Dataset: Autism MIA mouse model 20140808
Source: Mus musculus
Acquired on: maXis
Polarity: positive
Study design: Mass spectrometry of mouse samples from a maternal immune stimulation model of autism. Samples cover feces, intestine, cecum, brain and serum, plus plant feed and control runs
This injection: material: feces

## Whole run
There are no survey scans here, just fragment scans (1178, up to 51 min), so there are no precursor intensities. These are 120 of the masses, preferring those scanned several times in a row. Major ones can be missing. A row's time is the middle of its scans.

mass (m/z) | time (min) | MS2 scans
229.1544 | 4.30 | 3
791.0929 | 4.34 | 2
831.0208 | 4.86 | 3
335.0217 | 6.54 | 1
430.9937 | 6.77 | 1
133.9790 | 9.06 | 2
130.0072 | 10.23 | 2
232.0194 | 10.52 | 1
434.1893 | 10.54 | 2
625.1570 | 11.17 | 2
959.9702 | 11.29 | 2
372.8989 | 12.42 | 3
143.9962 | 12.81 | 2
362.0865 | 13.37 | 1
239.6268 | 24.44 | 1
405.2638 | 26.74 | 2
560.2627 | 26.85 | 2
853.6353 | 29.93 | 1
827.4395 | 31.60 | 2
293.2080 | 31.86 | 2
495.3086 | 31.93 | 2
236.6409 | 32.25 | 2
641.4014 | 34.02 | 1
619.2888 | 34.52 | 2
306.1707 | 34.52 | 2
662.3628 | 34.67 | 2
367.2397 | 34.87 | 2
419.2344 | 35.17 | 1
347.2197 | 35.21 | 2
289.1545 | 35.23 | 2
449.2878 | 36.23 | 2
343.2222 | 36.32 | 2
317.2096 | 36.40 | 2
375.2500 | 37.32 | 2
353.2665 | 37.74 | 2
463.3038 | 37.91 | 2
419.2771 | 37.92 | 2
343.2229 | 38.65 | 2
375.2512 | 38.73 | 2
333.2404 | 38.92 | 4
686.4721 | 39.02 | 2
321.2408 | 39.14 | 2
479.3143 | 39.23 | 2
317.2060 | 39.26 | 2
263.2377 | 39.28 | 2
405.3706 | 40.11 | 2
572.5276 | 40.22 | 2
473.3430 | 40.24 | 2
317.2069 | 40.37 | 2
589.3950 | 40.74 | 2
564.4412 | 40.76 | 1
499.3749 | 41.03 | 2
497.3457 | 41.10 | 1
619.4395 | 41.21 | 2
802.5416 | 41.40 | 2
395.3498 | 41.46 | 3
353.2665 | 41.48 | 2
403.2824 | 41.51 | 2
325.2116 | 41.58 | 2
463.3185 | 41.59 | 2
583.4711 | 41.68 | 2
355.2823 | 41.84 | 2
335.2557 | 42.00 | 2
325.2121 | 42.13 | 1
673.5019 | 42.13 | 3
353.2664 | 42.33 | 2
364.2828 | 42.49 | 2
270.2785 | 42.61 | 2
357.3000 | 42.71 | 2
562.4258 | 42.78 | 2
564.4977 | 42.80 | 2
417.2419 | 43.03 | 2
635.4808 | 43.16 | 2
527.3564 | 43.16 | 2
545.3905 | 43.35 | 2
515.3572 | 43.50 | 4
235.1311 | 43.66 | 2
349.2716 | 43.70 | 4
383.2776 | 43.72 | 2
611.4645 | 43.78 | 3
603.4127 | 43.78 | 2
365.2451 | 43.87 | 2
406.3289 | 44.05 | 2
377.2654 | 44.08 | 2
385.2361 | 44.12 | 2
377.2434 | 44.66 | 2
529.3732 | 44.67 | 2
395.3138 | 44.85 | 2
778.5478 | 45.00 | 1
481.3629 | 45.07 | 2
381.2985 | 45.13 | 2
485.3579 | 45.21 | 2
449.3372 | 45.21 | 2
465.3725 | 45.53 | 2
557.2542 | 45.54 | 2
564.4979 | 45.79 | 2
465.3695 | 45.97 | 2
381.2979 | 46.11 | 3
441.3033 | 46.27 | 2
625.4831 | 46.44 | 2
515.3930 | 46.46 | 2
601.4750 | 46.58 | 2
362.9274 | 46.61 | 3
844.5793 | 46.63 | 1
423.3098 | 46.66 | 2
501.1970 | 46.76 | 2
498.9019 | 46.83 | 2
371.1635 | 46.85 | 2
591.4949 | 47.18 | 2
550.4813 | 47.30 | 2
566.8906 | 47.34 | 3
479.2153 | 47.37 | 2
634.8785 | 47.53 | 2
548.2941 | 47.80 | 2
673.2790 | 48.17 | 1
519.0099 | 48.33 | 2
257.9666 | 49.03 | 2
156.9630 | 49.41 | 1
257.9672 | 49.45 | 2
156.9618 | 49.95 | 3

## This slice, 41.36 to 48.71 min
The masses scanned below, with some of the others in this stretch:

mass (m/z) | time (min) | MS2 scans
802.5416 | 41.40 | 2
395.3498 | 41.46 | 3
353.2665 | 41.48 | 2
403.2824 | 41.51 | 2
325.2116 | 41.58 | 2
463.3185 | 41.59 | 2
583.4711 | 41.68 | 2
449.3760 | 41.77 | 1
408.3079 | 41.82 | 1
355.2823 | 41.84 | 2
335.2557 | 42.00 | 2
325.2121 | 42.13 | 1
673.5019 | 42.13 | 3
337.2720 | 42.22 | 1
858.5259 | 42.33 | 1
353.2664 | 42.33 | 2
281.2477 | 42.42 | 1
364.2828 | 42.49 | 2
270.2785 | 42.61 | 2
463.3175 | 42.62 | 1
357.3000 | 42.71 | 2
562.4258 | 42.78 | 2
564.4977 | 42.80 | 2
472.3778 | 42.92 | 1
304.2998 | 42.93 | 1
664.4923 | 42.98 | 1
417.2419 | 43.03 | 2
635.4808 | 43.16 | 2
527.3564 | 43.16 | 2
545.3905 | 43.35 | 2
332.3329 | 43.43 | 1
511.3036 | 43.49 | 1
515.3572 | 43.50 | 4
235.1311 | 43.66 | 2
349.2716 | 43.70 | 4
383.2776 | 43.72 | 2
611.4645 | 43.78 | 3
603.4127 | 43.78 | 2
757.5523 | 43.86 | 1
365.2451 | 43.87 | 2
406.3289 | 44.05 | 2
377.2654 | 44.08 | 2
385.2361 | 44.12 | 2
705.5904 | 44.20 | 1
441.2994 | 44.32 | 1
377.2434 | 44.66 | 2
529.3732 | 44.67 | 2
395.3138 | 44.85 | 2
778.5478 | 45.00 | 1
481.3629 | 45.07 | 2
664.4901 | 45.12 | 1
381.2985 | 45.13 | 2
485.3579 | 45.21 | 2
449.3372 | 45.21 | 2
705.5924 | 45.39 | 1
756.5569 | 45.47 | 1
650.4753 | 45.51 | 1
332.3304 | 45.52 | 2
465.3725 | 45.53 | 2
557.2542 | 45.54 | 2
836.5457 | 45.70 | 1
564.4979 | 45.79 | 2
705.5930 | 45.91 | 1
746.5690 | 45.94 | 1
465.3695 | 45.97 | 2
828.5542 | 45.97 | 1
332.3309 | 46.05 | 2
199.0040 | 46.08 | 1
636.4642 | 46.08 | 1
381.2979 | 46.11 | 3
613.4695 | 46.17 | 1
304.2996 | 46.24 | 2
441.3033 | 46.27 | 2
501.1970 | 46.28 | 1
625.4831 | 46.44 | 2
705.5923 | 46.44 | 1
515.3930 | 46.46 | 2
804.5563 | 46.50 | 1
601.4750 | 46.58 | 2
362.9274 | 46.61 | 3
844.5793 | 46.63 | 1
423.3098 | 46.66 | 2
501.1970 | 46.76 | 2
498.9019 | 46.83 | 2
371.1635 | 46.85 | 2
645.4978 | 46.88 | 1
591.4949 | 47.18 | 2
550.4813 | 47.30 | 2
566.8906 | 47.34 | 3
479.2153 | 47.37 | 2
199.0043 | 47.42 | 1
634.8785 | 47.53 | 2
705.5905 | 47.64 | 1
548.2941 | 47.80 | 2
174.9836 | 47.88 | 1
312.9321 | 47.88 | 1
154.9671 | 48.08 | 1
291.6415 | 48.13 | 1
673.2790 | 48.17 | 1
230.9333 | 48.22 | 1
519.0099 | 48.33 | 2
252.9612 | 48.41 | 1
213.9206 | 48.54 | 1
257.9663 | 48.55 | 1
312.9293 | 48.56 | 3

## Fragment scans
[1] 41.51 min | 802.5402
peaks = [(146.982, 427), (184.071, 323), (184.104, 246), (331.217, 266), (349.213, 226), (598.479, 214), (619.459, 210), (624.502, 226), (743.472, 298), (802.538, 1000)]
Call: Precursor loses C3H9N to 743.472. Tentative composition C46H77NO8P+. (p = 0.57)

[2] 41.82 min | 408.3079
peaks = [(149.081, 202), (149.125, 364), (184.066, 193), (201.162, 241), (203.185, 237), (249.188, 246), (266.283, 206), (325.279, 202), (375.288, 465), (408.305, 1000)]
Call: Tentative composition C22H43NNaO4+. This ion alone may not settle the call.

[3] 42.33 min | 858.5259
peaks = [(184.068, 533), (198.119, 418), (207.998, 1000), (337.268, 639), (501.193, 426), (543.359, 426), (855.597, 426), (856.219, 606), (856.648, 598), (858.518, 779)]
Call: Tentative composition C46H78NNaO10P+. (p = 0.57)

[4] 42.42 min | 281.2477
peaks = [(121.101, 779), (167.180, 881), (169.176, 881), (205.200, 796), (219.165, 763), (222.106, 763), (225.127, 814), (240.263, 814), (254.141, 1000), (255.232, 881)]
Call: Tentative composition C18H33O2+. Much of the strong signal is not assigned to this ion.

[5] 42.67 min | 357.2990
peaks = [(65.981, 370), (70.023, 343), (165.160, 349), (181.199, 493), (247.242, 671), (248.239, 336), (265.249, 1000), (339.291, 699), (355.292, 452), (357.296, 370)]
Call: Tentative composition C21H41O4+. Much of the strong signal is not assigned to this ion.

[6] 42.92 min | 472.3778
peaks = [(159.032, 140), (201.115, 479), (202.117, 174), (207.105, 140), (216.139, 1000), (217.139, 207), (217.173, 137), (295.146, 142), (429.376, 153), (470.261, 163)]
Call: Fragment formulas: 429.376 C29H49O2+, 216.139 C14H18NO+. Tentative composition C30H50NO3+.

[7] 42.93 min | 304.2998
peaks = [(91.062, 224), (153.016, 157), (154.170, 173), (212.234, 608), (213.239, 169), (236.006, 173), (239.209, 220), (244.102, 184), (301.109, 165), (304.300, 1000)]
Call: Tentative composition C21H38N+. Much of the strong signal is not assigned to this ion.

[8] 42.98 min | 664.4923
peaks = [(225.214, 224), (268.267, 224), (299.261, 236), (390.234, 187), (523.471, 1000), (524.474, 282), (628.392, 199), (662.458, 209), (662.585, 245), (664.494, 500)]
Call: Precursor loses C2H8NO4P to 523.471. Likely the lipid PE 30:0 (C35H70NO8P, [M+H]+).

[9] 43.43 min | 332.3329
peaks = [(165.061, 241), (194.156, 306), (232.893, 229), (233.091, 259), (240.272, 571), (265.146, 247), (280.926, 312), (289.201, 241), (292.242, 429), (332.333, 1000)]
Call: Tentative composition C23H42N+. Much of the strong signal is not assigned to this ion.

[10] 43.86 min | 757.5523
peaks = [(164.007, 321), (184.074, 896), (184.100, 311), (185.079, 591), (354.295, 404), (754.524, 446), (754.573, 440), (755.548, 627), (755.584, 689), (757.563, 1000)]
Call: Fragments: 185.079 C9H13O4+, 184.074 C5H15NO4P+. Tentative composition C41H78N2O8P+.

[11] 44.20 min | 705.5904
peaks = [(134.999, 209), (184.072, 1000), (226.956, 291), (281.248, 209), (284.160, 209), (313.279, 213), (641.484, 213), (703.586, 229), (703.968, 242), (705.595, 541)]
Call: A weak lead: SM 34:0;O2, C39H81N2O6P, [M+H]+.

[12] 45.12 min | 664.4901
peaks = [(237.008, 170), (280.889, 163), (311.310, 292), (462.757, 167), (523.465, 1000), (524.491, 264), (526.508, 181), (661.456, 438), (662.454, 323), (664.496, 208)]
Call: Likely the lipid PE 30:0 (C35H70NO8P, [M+H]+).

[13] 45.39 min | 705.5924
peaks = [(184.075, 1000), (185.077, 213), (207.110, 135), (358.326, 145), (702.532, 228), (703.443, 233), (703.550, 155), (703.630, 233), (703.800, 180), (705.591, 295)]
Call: C39H82N2O6P+; most likely C39H81N2O6P as [M+H]+. No structure assigned.

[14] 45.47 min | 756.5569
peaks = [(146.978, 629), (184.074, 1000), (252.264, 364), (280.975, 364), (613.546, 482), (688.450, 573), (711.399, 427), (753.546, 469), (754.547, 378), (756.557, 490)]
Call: A weak lead: PC 34:3, C42H79NO8P, [M]+.

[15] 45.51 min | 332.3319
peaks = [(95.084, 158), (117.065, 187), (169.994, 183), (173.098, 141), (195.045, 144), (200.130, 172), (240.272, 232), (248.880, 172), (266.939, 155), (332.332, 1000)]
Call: Tentative composition C23H42N+. Much of the strong signal is not assigned to this ion.

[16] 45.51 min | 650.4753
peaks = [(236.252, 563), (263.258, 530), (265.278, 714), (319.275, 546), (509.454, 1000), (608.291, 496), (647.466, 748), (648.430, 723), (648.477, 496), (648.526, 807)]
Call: Precursor loses C2H8NO4P to 509.454. Tentative composition C34H69NO8P+.

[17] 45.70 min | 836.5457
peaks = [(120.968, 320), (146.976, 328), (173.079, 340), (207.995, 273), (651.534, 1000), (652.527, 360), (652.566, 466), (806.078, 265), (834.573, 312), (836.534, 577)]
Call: A weak lead: PS 40:6, C46H78NO10P, [M+H]+.

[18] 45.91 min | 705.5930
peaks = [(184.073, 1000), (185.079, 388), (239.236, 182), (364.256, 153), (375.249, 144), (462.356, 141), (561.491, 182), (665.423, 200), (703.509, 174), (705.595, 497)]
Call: Likely the lipid SM 34:0;O2 (C39H81N2O6P, [M+H]+).

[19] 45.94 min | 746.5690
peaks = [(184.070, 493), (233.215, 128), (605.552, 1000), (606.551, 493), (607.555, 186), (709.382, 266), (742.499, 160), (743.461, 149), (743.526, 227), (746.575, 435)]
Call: Precursor loses C2H8NO4P to 605.552. The ion is C41H81NO8P+.

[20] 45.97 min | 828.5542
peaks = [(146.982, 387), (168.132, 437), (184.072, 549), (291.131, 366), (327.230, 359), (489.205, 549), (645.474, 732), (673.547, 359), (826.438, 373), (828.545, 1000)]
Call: Tentative composition C48H79NO8P+.

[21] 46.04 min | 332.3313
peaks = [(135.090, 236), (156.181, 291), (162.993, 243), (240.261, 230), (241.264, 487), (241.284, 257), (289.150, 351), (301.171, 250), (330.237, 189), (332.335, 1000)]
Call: Tentative composition C23H42N+. This scan alone may not settle the call. Much of the strong signal is not assigned to this ion.

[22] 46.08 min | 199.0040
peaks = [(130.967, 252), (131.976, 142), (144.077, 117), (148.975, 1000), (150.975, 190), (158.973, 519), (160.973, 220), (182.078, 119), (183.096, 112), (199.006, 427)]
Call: Reads as inorganic or metal-containing ion. (p = 0.80)

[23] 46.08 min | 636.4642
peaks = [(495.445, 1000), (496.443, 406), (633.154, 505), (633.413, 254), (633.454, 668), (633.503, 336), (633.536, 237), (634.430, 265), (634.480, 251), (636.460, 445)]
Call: Precursor loses C2H8NO4P to 495.445. A weak lead: PE 28:0, C33H66NO8P, [M+H]+. Much of the strong signal is not assigned to this ion.

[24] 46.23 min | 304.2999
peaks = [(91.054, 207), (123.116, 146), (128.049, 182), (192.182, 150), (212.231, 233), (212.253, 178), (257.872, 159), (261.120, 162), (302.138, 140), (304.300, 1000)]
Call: The ion is C21H38N+. This scan alone may not settle the call. Much of the strong signal is not assigned to this ion.

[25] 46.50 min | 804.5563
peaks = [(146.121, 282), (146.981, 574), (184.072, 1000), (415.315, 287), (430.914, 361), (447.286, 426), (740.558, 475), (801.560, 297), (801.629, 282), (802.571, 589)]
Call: Tentative composition C46H79NO8P+.

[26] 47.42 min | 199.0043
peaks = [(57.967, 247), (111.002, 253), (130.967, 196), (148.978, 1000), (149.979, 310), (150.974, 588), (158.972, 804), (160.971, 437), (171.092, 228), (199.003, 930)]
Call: Reads as inorganic or metal-containing ion. (p = 0.80)

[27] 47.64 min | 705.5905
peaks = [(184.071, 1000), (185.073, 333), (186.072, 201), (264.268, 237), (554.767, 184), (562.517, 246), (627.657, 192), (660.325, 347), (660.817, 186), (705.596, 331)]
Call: Tentative composition C39H82N2O6P+. Much of the strong signal is not assigned to this ion.

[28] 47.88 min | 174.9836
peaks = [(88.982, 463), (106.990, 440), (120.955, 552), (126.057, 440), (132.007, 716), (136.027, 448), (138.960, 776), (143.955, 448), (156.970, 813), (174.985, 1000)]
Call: Reads as inorganic or metal-containing ion. (p = 0.65)

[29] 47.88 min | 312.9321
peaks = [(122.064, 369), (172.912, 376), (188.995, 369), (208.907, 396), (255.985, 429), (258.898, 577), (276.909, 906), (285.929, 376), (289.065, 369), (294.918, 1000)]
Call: Reads as inorganic or metal-containing ion. (p = 0.65)

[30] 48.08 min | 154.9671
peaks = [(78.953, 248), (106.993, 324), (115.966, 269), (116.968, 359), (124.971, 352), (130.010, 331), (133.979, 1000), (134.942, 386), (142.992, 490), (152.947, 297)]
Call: Reads as inorganic or metal-containing ion. (p = 0.65)

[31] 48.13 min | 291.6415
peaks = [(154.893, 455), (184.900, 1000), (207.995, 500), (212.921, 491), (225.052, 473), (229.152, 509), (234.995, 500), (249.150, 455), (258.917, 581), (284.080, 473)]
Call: Reads as inorganic or metal-containing ion. (p = 0.65)

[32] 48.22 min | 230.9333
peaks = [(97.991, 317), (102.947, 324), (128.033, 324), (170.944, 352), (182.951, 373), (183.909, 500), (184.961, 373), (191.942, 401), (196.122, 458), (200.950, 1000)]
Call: Reads as inorganic or metal-containing ion. (p = 0.65)

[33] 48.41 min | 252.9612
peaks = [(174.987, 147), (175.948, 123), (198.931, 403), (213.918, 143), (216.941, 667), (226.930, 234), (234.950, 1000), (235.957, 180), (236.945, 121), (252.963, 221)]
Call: Reads as inorganic or metal-containing ion. (p = 0.65)

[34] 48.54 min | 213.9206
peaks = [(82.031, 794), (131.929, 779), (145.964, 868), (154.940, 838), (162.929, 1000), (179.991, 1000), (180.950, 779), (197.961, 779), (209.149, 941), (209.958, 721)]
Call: Reads as inorganic or metal-containing ion. (p = 0.65)

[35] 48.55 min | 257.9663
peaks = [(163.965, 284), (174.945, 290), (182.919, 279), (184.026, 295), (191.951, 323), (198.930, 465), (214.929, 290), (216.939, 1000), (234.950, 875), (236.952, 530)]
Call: Reads as inorganic or metal-containing ion. (p = 0.65)

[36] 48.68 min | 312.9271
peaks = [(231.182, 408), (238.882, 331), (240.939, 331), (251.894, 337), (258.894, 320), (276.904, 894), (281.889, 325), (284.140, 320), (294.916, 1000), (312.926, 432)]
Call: Reads as inorganic or metal-containing ion. (p = 0.65)

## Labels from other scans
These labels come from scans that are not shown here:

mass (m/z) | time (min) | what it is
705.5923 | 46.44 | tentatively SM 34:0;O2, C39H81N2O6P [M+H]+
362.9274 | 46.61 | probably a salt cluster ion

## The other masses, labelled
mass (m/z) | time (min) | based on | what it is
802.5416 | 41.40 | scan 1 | tentatively C46H77NO8P+
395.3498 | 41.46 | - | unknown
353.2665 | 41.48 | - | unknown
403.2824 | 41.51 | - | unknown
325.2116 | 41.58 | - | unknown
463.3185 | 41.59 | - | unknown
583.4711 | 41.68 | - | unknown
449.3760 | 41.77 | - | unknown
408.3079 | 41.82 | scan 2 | tentatively C22H43NNaO4+
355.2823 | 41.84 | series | probably an ethoxylated polymer, one of a series 44.026 Da apart in neutral mass
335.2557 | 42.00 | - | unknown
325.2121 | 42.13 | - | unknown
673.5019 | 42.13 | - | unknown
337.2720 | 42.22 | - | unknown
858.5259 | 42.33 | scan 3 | tentatively C46H78NNaO10P+
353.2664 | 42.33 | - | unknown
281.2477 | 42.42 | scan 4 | tentatively C18H33O2+ (the spectrum may be mixed)
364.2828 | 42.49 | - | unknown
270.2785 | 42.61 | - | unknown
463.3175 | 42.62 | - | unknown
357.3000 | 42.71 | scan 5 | tentatively C21H41O4+ (the spectrum may be mixed)
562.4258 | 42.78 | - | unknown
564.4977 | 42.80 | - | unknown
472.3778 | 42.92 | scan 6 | tentatively C30H50NO3+
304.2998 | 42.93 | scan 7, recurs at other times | tentatively C21H38N+ (the spectrum may be mixed) (perhaps background, or a peak's tail)
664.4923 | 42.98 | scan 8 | likely PE 30:0, C35H70NO8P [M+H]+
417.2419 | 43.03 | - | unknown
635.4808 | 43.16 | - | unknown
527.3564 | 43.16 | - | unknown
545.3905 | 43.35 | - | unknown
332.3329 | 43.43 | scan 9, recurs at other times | tentatively C23H42N+ (the spectrum may be mixed) (perhaps background, or a peak's tail)
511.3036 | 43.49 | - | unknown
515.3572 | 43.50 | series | probably an ethoxylated polymer, one of a series 44.026 Da apart in neutral mass
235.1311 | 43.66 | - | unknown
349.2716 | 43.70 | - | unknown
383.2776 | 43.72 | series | probably an ethoxylated polymer, one of a series 44.026 Da apart in neutral mass
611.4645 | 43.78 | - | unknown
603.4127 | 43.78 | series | probably an ethoxylated polymer, one of a series 44.026 Da apart in neutral mass
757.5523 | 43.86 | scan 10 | tentatively C41H78N2O8P+
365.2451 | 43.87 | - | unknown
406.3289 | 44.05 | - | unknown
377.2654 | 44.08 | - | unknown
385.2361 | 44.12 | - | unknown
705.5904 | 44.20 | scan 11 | tentatively SM 34:0;O2, C39H81N2O6P [M+H]+
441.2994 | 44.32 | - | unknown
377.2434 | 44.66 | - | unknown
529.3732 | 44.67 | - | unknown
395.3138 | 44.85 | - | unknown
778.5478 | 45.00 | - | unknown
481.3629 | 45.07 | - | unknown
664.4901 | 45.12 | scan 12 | likely PE 30:0, C35H70NO8P [M+H]+
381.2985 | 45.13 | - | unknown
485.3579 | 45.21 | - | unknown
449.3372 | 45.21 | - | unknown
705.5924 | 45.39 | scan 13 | probably C39H81N2O6P [M+H]+
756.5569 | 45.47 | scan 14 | tentatively PC 34:3, C42H79NO8P [M]+
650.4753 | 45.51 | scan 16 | tentatively C34H69NO8P+
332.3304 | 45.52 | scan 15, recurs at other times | tentatively C23H42N+ (the spectrum may be mixed) (perhaps background, or a peak's tail)
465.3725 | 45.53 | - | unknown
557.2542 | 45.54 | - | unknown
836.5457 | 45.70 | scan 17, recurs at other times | tentatively PS 40:6, C46H78NO10P [M+H]+ (perhaps background, or a peak's tail)
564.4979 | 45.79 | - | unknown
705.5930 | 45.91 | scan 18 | likely SM 34:0;O2, C39H81N2O6P [M+H]+
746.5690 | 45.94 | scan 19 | probably C41H81NO8P+
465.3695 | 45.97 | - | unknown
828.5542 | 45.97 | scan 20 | tentatively C48H79NO8P+
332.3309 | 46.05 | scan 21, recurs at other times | tentatively C23H42N+ (the spectrum may be mixed) (perhaps background, or a peak's tail)
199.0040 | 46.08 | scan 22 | probably an inorganic or metal-containing ion
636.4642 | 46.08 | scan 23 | tentatively PE 28:0, C33H66NO8P [M+H]+ (the spectrum may be mixed)
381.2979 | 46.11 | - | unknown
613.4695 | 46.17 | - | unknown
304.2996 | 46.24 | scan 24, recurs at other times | probably C21H38N+ (the spectrum may be mixed) (perhaps background, or a peak's tail)
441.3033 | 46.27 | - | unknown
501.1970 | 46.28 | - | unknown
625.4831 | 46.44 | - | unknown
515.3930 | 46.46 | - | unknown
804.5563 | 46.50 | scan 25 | tentatively C46H79NO8P+
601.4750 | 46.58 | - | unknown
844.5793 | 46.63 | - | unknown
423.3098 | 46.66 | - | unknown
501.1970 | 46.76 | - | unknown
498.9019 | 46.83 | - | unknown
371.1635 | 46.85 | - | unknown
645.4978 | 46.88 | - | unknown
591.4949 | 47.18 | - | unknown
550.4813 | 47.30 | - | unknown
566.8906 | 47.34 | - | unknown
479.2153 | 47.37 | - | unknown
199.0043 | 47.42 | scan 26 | probably an inorganic or metal-containing ion
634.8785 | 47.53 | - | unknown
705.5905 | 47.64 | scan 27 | tentatively C39H82N2O6P+ (the spectrum may be mixed)
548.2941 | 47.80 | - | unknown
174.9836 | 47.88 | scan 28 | probably an inorganic or metal-containing ion
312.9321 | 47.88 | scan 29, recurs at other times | probably an inorganic or metal-containing ion (perhaps background, or a peak's tail)
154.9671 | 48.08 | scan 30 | probably an inorganic or metal-containing ion
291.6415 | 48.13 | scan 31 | probably an inorganic or metal-containing ion
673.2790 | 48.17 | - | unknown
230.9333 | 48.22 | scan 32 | probably an inorganic or metal-containing ion
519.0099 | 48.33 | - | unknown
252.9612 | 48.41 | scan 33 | probably an inorganic or metal-containing ion
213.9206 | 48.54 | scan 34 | probably an inorganic or metal-containing ion
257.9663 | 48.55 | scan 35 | probably an inorganic or metal-containing ion
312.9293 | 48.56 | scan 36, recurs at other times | probably an inorganic or metal-containing ion (perhaps background, or a peak's tail)